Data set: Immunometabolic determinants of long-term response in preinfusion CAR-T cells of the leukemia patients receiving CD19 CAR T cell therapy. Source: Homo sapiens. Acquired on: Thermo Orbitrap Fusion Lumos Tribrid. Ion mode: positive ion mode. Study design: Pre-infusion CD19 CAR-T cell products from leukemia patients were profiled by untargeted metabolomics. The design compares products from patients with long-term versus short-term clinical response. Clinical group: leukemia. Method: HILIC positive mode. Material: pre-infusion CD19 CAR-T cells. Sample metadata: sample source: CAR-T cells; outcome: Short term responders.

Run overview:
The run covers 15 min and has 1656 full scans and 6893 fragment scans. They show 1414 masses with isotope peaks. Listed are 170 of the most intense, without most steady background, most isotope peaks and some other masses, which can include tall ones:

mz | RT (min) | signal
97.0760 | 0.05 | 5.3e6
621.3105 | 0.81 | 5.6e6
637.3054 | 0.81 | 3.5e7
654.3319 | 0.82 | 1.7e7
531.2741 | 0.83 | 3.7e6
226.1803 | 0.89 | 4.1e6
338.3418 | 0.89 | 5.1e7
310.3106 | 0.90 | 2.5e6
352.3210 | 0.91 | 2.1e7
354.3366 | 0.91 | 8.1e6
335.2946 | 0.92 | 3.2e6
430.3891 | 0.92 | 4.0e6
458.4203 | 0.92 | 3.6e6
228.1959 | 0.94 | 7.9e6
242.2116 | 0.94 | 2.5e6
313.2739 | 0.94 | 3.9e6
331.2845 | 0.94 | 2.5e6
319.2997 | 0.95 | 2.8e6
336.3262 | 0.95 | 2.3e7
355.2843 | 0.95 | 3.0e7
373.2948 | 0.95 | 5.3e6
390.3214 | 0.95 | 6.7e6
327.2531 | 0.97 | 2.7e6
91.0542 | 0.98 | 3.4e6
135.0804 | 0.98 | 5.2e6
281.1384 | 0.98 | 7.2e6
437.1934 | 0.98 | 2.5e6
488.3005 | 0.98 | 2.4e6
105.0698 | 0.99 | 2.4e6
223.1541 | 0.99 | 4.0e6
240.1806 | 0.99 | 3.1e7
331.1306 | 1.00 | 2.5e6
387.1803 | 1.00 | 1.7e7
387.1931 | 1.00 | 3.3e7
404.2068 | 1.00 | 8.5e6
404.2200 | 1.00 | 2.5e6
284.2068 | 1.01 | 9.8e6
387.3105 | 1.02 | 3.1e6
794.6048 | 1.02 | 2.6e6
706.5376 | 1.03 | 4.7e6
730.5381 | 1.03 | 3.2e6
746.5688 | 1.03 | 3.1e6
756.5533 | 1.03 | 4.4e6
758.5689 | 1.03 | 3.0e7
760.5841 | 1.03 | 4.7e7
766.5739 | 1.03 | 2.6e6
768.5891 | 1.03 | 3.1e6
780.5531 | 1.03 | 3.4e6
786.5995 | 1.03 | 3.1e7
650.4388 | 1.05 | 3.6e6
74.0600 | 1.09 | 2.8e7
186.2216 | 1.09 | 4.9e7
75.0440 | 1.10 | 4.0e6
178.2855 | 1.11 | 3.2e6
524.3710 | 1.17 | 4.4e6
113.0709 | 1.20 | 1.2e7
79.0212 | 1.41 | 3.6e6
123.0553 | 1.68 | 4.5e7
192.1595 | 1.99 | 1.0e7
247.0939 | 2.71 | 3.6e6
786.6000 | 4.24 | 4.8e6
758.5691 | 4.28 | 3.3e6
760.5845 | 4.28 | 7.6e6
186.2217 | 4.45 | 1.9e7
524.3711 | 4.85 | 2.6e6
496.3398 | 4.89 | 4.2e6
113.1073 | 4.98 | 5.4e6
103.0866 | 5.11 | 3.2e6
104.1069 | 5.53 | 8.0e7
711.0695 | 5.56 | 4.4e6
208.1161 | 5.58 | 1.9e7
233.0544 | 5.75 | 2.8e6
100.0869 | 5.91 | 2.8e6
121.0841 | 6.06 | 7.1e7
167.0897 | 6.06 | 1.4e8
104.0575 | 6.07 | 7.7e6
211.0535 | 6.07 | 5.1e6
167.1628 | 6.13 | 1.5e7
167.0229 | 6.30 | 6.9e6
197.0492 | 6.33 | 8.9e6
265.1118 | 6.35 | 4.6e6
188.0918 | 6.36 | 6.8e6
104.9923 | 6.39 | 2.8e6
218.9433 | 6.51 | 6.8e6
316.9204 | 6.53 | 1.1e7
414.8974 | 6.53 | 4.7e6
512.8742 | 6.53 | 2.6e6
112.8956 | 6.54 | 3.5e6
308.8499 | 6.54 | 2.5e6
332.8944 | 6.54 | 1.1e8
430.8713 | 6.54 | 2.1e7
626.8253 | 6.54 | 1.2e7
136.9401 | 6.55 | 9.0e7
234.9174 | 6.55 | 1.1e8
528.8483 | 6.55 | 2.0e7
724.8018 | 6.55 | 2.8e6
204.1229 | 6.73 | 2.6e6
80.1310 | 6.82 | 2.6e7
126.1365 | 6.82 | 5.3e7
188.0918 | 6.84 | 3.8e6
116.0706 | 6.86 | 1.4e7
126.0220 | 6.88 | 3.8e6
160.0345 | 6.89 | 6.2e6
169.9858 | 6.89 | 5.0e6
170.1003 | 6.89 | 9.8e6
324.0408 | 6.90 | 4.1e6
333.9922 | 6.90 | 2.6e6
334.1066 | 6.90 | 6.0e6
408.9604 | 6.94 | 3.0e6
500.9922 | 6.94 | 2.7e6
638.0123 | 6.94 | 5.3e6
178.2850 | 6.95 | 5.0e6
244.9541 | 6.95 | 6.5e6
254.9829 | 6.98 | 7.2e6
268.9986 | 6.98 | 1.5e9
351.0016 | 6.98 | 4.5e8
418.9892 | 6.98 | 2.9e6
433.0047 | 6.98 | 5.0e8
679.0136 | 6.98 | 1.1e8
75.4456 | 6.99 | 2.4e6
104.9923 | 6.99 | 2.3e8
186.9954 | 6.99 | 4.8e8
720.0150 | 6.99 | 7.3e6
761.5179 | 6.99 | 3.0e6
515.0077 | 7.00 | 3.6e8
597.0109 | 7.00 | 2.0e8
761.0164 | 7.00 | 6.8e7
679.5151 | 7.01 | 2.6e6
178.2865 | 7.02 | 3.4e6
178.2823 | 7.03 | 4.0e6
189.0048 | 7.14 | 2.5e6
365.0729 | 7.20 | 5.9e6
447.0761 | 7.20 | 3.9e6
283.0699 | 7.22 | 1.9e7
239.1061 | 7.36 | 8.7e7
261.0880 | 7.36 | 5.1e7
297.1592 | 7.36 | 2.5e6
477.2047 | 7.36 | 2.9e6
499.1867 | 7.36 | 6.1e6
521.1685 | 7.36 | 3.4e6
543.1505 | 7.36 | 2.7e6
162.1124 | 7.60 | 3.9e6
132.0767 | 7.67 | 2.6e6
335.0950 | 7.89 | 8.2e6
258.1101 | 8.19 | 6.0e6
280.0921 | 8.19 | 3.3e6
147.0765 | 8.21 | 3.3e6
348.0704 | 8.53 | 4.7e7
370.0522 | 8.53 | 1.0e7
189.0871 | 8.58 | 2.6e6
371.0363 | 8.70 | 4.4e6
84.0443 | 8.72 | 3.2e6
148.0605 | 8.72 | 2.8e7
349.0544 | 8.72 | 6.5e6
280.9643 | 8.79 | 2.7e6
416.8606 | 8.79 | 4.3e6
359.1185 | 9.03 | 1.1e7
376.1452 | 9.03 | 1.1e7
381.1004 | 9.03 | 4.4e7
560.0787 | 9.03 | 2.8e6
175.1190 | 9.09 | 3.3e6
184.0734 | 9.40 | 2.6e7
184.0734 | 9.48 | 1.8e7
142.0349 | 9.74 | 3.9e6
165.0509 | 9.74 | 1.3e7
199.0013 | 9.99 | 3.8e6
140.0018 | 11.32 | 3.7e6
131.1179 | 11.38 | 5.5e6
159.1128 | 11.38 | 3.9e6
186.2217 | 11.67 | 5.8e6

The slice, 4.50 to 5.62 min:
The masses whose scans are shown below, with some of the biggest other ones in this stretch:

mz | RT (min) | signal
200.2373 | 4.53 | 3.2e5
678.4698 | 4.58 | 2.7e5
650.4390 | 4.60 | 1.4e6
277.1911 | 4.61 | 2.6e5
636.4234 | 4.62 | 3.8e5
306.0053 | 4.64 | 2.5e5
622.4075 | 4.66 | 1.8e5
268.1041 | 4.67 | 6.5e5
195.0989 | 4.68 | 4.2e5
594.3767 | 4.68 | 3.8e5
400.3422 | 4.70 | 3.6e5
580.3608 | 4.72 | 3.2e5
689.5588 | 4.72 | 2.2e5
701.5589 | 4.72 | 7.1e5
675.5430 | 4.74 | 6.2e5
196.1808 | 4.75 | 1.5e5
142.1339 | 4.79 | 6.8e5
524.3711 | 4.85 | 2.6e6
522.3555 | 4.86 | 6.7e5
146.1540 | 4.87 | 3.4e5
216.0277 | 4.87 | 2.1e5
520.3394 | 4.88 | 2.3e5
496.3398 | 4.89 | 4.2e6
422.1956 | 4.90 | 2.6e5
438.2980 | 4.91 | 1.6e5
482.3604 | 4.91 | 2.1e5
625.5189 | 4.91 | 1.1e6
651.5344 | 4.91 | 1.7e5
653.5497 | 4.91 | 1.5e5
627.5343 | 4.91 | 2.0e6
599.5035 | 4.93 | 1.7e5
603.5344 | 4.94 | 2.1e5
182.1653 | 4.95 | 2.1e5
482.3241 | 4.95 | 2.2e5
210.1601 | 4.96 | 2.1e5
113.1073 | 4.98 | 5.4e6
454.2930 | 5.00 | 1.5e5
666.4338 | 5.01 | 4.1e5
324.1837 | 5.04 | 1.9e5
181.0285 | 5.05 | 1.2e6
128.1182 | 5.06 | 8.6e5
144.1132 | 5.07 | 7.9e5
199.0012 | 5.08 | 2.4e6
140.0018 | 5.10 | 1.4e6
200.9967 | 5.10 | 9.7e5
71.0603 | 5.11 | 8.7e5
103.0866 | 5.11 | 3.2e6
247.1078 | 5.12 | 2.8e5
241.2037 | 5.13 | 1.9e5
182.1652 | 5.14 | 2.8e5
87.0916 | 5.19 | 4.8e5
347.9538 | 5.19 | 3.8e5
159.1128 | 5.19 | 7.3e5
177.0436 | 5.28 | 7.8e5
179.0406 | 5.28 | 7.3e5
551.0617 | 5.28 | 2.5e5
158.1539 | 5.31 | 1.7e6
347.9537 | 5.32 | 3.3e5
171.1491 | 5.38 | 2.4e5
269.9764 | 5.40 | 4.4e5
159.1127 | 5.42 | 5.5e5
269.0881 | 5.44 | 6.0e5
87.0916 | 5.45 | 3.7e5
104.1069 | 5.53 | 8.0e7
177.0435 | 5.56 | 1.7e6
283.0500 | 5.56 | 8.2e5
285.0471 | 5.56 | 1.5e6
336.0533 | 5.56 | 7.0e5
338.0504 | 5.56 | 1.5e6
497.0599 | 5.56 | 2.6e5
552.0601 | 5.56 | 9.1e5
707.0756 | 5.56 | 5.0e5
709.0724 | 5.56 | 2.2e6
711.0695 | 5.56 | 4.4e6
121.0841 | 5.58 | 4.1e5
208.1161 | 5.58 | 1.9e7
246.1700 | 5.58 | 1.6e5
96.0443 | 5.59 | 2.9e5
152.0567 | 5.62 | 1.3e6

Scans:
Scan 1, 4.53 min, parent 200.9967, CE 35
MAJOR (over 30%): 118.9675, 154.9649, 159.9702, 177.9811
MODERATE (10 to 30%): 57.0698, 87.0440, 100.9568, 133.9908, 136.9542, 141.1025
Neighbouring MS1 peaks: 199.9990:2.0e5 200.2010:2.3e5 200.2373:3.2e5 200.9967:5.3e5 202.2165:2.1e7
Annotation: Reads as inorganic or metal-containing ion.

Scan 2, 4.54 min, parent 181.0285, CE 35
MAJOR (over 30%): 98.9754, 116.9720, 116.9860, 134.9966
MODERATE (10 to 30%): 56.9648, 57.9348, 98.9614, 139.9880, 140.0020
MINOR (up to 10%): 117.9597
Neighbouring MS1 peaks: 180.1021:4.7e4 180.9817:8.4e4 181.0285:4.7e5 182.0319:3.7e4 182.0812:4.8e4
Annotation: Reads as inorganic or metal-containing ion.

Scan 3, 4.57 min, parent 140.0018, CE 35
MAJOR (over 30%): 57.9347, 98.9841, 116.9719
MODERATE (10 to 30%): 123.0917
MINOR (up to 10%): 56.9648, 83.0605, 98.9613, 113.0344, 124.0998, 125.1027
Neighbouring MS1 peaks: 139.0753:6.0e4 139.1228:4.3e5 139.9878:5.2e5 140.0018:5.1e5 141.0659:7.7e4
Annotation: Reads as inorganic or metal-containing ion. The spectrum may be mixed.

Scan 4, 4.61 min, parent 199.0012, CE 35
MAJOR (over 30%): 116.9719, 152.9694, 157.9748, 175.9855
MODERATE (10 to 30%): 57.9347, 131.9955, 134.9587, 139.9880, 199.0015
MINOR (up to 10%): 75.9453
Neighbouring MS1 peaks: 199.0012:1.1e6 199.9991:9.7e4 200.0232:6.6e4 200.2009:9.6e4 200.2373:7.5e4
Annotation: Reads as inorganic or metal-containing ion.

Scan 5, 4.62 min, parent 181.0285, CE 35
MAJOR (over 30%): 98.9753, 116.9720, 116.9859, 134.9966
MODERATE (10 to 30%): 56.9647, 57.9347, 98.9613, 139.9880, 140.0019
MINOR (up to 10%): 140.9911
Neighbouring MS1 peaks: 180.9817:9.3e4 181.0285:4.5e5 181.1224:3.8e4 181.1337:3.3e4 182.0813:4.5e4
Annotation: Reads as inorganic or metal-containing ion.

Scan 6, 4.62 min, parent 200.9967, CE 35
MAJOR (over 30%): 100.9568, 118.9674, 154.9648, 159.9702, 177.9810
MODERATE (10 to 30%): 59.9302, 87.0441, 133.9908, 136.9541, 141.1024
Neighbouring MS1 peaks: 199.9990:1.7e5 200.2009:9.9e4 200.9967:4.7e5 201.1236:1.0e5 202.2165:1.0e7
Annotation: Reads as inorganic or metal-containing ion.

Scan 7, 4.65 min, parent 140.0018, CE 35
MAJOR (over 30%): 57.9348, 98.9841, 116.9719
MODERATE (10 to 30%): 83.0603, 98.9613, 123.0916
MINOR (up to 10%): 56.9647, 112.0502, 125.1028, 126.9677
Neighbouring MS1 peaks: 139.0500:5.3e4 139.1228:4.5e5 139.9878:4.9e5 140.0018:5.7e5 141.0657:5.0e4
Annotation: Reads as inorganic or metal-containing ion.

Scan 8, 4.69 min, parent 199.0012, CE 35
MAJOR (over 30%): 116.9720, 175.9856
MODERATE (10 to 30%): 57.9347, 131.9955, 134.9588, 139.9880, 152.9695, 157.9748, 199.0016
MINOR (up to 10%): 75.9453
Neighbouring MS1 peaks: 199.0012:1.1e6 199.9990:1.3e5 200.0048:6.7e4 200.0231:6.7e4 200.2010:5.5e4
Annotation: Reads as inorganic or metal-containing ion.

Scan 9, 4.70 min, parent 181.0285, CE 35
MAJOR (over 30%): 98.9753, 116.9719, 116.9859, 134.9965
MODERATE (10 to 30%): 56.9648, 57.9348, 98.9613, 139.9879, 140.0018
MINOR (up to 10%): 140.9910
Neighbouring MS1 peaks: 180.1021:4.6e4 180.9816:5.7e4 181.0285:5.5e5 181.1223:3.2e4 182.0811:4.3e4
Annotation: Reads as inorganic or metal-containing ion.

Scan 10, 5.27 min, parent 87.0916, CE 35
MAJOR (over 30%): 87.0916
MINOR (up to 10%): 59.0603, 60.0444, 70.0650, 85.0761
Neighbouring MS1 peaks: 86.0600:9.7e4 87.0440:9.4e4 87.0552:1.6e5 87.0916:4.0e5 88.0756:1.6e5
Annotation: Tentatively Piperazine, C1CNCCN1 or a related isomer (C4H10N2, [M+H]+).
Candidates for C4H10N2 [M+H]+, with the chance of each: Piperazine, C1CNCCN1: 47%; other: 53%
Assigned peaks: 59.0603 = C2H7N2+ loss of C2H4; 70.0650 = C4H8N+ loss of NH3; 87.0916 = C4H11N2+ precursor

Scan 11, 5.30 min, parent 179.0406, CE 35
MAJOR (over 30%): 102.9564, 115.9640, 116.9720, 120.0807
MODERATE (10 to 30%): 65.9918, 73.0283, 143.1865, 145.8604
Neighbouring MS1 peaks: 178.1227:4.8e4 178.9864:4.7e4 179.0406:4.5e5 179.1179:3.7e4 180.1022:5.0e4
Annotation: No confident formula. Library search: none.

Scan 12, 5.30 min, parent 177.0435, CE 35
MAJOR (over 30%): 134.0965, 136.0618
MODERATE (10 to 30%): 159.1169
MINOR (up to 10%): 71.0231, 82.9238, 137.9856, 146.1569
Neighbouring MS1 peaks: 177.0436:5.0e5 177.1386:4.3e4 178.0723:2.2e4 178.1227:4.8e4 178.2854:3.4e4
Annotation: No confident formula. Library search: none.

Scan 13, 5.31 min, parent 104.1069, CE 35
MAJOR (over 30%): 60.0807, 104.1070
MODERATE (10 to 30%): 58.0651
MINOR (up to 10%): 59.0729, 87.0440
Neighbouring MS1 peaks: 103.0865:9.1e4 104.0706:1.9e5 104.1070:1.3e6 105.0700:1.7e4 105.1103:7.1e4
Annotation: Likely Choline, C[N+](C)(C)CCO (C5H14NO, [M]+). Class: Organonitrogen compounds.
Candidates for C5H14NO [M]+, with the chance of each: Choline, C[N+](C)(C)CCO: 72%; other: 28%
Assigned peaks: 58.0651 = C3H8N+ dimethyliminium; 60.0807 = C3H10N+ protonated trimethylamine; 104.1070 = C5H14NO+ precursor

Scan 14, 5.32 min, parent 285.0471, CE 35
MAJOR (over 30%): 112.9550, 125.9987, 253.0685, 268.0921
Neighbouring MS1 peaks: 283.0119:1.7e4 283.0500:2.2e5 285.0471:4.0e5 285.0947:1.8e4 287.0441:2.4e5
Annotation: Tentative composition C10H13N4O2S2+. A better scan would help confirm this. Much of the strong signal is not assigned to this ion.

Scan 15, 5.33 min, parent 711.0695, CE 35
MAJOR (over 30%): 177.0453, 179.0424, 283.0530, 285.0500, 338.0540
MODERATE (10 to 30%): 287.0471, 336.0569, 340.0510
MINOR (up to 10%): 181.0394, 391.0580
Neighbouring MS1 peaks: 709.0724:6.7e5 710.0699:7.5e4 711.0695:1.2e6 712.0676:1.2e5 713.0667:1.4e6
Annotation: No confident formula. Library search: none.

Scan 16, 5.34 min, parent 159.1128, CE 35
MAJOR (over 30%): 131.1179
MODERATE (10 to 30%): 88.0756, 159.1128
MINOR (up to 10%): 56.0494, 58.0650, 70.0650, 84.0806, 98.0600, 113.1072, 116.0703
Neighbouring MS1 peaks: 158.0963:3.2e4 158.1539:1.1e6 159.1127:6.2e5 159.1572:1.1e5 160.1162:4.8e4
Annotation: Likely 4-(2-hydroxyethyl)piperazine-1-carbaldehyde, O=CN1CCN(CCO)CC1 (C7H14N2O2, [M+H]+). Class: Diazinanes.
Candidates for C7H14N2O2 [M+H]+, with the chance of each: 4-(2-hydroxyethyl)piperazine-1-carbaldehyde, O=CN1CCN(CCO)CC1: 74%; 1-(2-hydroxyethyl)-3-methylpiperazin-2-one, CC1NCCN(CCO)C1=O: 3%; other: 23%
Assigned peaks: 58.0650 = C3H8N+; 70.0650 = C4H8N+ loss of C3H7NO2; 88.0756 = C4H10NO+ loss of C3H5NO; 98.0600 = C5H8NO+ loss of C2H7NO; 131.1179 = C6H15N2O+ loss of CO; 159.1128 = C7H15N2O2+ precursor

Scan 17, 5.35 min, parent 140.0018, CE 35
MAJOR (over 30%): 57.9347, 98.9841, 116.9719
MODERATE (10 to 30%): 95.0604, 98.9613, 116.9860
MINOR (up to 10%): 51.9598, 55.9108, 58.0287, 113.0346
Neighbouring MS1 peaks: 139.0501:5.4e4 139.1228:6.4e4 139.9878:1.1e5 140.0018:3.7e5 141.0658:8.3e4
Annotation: Reads as inorganic or metal-containing ion.

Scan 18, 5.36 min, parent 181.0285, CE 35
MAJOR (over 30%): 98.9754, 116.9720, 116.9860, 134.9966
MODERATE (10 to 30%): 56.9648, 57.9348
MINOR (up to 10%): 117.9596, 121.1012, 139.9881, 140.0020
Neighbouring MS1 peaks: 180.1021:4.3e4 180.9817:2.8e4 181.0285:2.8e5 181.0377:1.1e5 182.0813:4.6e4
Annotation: Reads as inorganic or metal-containing ion.

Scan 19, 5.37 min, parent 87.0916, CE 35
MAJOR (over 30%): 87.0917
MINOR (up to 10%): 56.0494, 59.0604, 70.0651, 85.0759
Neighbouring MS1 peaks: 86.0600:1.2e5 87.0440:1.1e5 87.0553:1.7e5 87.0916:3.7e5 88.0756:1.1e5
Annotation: Likely Piperazine, C1CNCCN1 (C4H10N2, [M+H]+).
Candidates for C4H10N2 [M+H]+, with the chance of each: Piperazine, C1CNCCN1: 80%; other: 20%
Assigned peaks: 56.0494 = C3H6N+ loss of CH5N; 59.0604 = C2H7N2+ loss of C2H4; 70.0651 = C4H8N+ loss of NH3; 87.0917 = C4H11N2+ precursor

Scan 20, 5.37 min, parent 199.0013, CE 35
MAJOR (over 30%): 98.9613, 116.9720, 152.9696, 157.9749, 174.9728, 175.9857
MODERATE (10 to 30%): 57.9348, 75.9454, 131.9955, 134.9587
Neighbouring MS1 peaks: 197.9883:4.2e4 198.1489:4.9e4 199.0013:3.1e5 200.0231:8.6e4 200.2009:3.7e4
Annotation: Reads as inorganic or metal-containing ion.

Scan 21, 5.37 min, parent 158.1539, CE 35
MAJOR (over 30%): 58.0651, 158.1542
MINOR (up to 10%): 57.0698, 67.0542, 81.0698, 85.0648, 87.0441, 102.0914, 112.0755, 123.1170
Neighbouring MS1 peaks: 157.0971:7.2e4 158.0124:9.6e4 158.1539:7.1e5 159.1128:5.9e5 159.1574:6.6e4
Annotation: Tentatively 2,2,6,6-Tetramethyl-4-piperidinol, CC1(C)CC(O)CC(C)(C)N1 or a related isomer (C9H19NO, [M+H]+).
Candidates for C9H19NO [M+H]+, with the chance of each: 2,2,6,6-Tetramethyl-4-piperidinol, CC1(C)CC(O)CC(C)(C)N1: 44%; other: 56%
Assigned peaks: 57.0698 = C4H9+; 58.0651 = C3H8N+; 67.0542 = C5H7+; 81.0698 = C6H9+; 85.0648 = C5H9O+ loss of C4H11N; 102.0914 = C5H12NO+ loss of C4H8; 123.1170 = C9H15+ loss of H2O + NH3; 158.1542 = C9H20NO+ precursor

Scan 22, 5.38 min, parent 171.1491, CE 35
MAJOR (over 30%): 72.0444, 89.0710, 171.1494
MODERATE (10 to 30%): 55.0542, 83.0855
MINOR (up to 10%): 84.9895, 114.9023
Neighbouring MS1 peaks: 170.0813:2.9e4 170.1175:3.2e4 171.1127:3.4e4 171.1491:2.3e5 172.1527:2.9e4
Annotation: Ion C9H19N2O+, likely [M+H]+ of C9H18N2O; structure open.
Candidates for C9H18N2O [M+H]+, with the chance of each: 3-Cyclohexyl-1,1-dimethylurea, CN(C)C(=O)NC1CCCCC1: 14%; other: 86%
Assigned peaks: 55.0542 = C4H7+; 72.0444 = C3H6NO+ loss of C6H13N; 83.0855 = C6H11+ loss of C3H8N2O; 89.0710 = C3H9N2O+ loss of C6H10; 171.1494 = C9H19N2O+ precursor

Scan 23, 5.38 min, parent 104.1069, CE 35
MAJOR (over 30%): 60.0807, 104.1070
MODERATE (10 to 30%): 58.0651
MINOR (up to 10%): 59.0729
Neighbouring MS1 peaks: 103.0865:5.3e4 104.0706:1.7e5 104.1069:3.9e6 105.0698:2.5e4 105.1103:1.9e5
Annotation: Likely Choline, C[N+](C)(C)CCO (C5H14NO, [M]+). Class: Organonitrogen compounds.
Candidates for C5H14NO [M]+, with the chance of each: Choline, C[N+](C)(C)CCO: 72%; other: 28%
Assigned peaks: 58.0651 = C3H8N+ dimethyliminium; 60.0807 = C3H10N+ protonated trimethylamine; 104.1070 = C5H14NO+ precursor

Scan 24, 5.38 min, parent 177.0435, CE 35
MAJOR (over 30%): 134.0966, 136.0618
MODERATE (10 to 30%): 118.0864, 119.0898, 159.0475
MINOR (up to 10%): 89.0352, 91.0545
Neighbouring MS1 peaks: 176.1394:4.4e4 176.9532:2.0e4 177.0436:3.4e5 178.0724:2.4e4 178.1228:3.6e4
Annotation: No confident formula. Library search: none.

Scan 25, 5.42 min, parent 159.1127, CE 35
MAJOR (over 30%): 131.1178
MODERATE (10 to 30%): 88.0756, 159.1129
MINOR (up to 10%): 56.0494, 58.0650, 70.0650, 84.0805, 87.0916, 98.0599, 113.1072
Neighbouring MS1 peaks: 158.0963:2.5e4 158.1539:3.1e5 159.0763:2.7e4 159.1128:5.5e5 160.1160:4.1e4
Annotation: Likely 4-(2-hydroxyethyl)piperazine-1-carbaldehyde, O=CN1CCN(CCO)CC1 (C7H14N2O2, [M+H]+). Class: Diazinanes.
Candidates for C7H14N2O2 [M+H]+, with the chance of each: 4-(2-hydroxyethyl)piperazine-1-carbaldehyde, O=CN1CCN(CCO)CC1: 74%; 1-(2-hydroxyethyl)-3-methylpiperazin-2-one, CC1NCCN(CCO)C1=O: 3%; other: 23%
Assigned peaks: 70.0650 = C4H8N+ loss of C3H7NO2; 88.0756 = C4H10NO+ loss of C3H5NO; 98.0599 = C5H8NO+ loss of C2H7NO; 131.1178 = C6H15N2O+ loss of CO; 159.1129 = C7H15N2O2+ precursor

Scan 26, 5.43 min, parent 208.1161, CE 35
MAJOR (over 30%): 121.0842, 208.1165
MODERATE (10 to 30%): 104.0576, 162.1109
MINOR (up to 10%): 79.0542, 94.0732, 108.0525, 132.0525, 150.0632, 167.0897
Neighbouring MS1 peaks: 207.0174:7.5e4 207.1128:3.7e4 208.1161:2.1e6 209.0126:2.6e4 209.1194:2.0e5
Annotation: The ion is C11H15N2O2+. The selected precursor is its M+1 isotope peak.

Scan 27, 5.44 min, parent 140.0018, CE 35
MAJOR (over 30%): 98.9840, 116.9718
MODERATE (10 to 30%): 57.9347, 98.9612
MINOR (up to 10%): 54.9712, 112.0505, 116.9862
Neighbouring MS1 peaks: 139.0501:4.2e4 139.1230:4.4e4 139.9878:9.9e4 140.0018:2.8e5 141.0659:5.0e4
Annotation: Reads as inorganic or metal-containing ion.

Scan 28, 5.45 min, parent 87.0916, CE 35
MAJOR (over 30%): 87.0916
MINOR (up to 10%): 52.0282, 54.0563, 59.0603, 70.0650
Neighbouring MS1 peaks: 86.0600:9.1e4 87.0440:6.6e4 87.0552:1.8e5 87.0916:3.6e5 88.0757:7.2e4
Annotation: Ion C4H11N2+, likely [M+H]+ of C4H10N2; structure open.
Candidates, with the chance of each: 2-ethylaziridin-1-amine, CCC1CN1N as [M+H]+: 6%; (3-methylaziridin-2-yl)methanamine, CC1NC1CN as [M+H]+: 4%; 1-methylazetidin-1-ium-1-amine, C[N+]1(N)CCC1 as [M]+: 4%; other: 86%
Assigned peaks: 59.0603 = C2H7N2+ loss of C2H4; 70.0650 = C4H8N+ loss of NH3; 87.0916 = C4H11N2+ precursor

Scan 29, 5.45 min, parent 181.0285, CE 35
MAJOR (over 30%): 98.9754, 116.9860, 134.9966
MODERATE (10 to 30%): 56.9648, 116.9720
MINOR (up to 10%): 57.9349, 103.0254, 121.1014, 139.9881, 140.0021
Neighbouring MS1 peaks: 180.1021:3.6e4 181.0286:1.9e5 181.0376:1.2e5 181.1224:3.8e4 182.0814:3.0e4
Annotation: Reads as inorganic or metal-containing ion. The spectrum may be mixed.

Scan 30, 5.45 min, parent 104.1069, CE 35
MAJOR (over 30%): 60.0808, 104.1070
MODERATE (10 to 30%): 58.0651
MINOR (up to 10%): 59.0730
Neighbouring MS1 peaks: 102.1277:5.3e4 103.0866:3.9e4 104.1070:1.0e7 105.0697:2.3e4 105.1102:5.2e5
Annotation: Likely Choline, C[N+](C)(C)CCO (C5H14NO, [M]+). Class: Organonitrogen compounds.
Candidates for C5H14NO [M]+, with the chance of each: Choline, C[N+](C)(C)CCO: 72%; other: 28%
Assigned peaks: 58.0651 = C3H8N+ dimethyliminium; 60.0808 = C3H10N+ protonated trimethylamine; 104.1070 = C5H14NO+ precursor

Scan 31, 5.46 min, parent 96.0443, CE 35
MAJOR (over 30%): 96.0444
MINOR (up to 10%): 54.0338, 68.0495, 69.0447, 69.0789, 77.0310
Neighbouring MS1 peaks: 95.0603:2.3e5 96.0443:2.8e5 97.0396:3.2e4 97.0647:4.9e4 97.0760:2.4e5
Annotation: Ion C5H6NO+, likely [M+H]+ of C5H5NO; structure open.
Assigned peaks: 54.0338 = C3H4N+ loss of C2H2O; 68.0495 = C4H6N+ loss of CO; 96.0444 = C5H6NO+ precursor

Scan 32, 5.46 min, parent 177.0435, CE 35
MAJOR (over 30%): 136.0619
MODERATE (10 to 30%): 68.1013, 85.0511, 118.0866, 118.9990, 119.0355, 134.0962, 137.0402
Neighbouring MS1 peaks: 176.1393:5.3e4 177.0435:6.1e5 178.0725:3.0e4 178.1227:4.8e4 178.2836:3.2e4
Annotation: No confident formula. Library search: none.

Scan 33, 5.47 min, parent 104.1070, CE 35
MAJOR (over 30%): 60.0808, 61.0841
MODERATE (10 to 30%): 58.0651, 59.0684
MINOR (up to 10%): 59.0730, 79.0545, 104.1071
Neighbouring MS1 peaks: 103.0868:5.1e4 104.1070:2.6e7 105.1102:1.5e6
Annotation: Best structure, with high confidence: Choline, C[N+](C)(C)CCO (C5H14NO, [M]+). Much of the strong signal is not assigned to this ion.

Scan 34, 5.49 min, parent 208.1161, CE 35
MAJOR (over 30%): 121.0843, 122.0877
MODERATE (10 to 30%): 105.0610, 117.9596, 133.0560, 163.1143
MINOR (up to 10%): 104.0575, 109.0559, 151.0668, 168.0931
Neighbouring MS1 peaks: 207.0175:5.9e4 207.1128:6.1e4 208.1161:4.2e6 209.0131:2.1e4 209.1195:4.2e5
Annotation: Tentative composition C11H15N2O2+. The selected precursor is its M+1 isotope peak.

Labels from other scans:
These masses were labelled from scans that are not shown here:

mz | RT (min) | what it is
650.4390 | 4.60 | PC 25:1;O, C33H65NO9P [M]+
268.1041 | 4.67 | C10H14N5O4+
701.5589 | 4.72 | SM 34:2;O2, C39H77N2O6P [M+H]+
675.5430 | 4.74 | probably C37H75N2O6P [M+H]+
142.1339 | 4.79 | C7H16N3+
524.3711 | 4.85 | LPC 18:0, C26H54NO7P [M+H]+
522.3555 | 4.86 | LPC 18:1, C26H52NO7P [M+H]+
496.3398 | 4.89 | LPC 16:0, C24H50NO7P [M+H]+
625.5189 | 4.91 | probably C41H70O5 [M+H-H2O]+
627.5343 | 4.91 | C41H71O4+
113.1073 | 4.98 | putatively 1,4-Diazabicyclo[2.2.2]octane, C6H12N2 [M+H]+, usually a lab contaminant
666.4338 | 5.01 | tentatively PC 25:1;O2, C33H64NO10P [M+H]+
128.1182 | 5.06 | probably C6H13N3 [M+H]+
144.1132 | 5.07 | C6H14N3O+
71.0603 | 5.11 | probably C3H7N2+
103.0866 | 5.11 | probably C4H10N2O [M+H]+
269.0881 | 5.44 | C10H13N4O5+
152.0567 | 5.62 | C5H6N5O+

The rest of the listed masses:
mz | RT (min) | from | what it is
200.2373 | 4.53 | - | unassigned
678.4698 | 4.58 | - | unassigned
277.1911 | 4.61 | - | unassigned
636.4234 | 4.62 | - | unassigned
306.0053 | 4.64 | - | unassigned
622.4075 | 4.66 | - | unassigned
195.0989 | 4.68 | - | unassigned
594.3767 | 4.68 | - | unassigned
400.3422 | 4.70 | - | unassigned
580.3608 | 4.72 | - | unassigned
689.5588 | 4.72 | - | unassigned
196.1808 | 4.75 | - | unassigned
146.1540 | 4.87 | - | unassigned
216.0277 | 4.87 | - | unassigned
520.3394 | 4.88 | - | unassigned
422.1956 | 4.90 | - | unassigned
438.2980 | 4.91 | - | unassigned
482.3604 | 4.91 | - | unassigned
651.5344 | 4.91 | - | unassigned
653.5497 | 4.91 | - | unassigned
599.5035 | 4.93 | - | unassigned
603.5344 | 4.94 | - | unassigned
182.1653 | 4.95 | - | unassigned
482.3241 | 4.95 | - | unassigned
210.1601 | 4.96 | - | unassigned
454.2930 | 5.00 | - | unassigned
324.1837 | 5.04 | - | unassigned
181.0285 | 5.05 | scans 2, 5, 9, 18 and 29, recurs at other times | probably an inorganic or metal-containing ion (perhaps background, or a peak's tail)
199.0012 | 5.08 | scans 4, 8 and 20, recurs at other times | probably an inorganic or metal-containing ion (perhaps background, or a peak's tail)
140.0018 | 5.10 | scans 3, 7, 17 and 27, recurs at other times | probably an inorganic or metal-containing ion (perhaps background, or a peak's tail)
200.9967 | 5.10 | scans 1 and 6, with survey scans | probably an isotope peak of 199.0012
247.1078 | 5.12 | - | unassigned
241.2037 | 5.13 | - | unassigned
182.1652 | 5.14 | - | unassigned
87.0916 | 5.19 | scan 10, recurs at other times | tentatively Piperazine or an isomer, C4H10N2 [M+H]+ (perhaps background, or a peak's tail)
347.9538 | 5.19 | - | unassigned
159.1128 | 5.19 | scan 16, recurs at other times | likely 4-(2-hydroxyethyl)piperazine-1-carbaldehyde, C7H14N2O2 [M+H]+, usually a lab contaminant (perhaps background, or a peak's tail)
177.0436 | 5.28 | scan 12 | unassigned
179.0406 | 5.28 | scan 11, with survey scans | probably an isotope peak of 177.0436
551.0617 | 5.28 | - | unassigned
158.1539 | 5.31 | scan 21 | tentatively 2,2,6,6-Tetramethyl-4-piperidinol or an isomer, C9H19NO [M+H]+, usually a lab contaminant
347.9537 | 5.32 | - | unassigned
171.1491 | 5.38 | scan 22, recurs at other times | probably C9H18N2O [M+H]+ (perhaps background, or a peak's tail)
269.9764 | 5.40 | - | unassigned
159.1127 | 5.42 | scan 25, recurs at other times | likely 4-(2-hydroxyethyl)piperazine-1-carbaldehyde, C7H14N2O2 [M+H]+, usually a lab contaminant (perhaps background, or a peak's tail)
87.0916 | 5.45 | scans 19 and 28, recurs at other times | likely Piperazine, C4H10N2 [M+H]+ (perhaps background, or a peak's tail)
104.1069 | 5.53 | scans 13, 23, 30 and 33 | likely Choline, C5H14NO [M]+
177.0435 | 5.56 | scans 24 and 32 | unassigned
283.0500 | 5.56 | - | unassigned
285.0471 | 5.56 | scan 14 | tentatively C10H13N4O2S2+ (the spectrum may be mixed)
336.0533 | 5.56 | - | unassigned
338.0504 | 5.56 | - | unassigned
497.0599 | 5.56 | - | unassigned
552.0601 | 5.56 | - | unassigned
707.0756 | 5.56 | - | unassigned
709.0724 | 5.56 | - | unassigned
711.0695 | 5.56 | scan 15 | unassigned
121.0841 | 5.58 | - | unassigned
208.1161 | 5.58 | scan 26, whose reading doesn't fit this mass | unassigned
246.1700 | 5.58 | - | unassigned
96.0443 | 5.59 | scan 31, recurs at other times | probably C5H5NO [M+H]+ (perhaps background, or a peak's tail)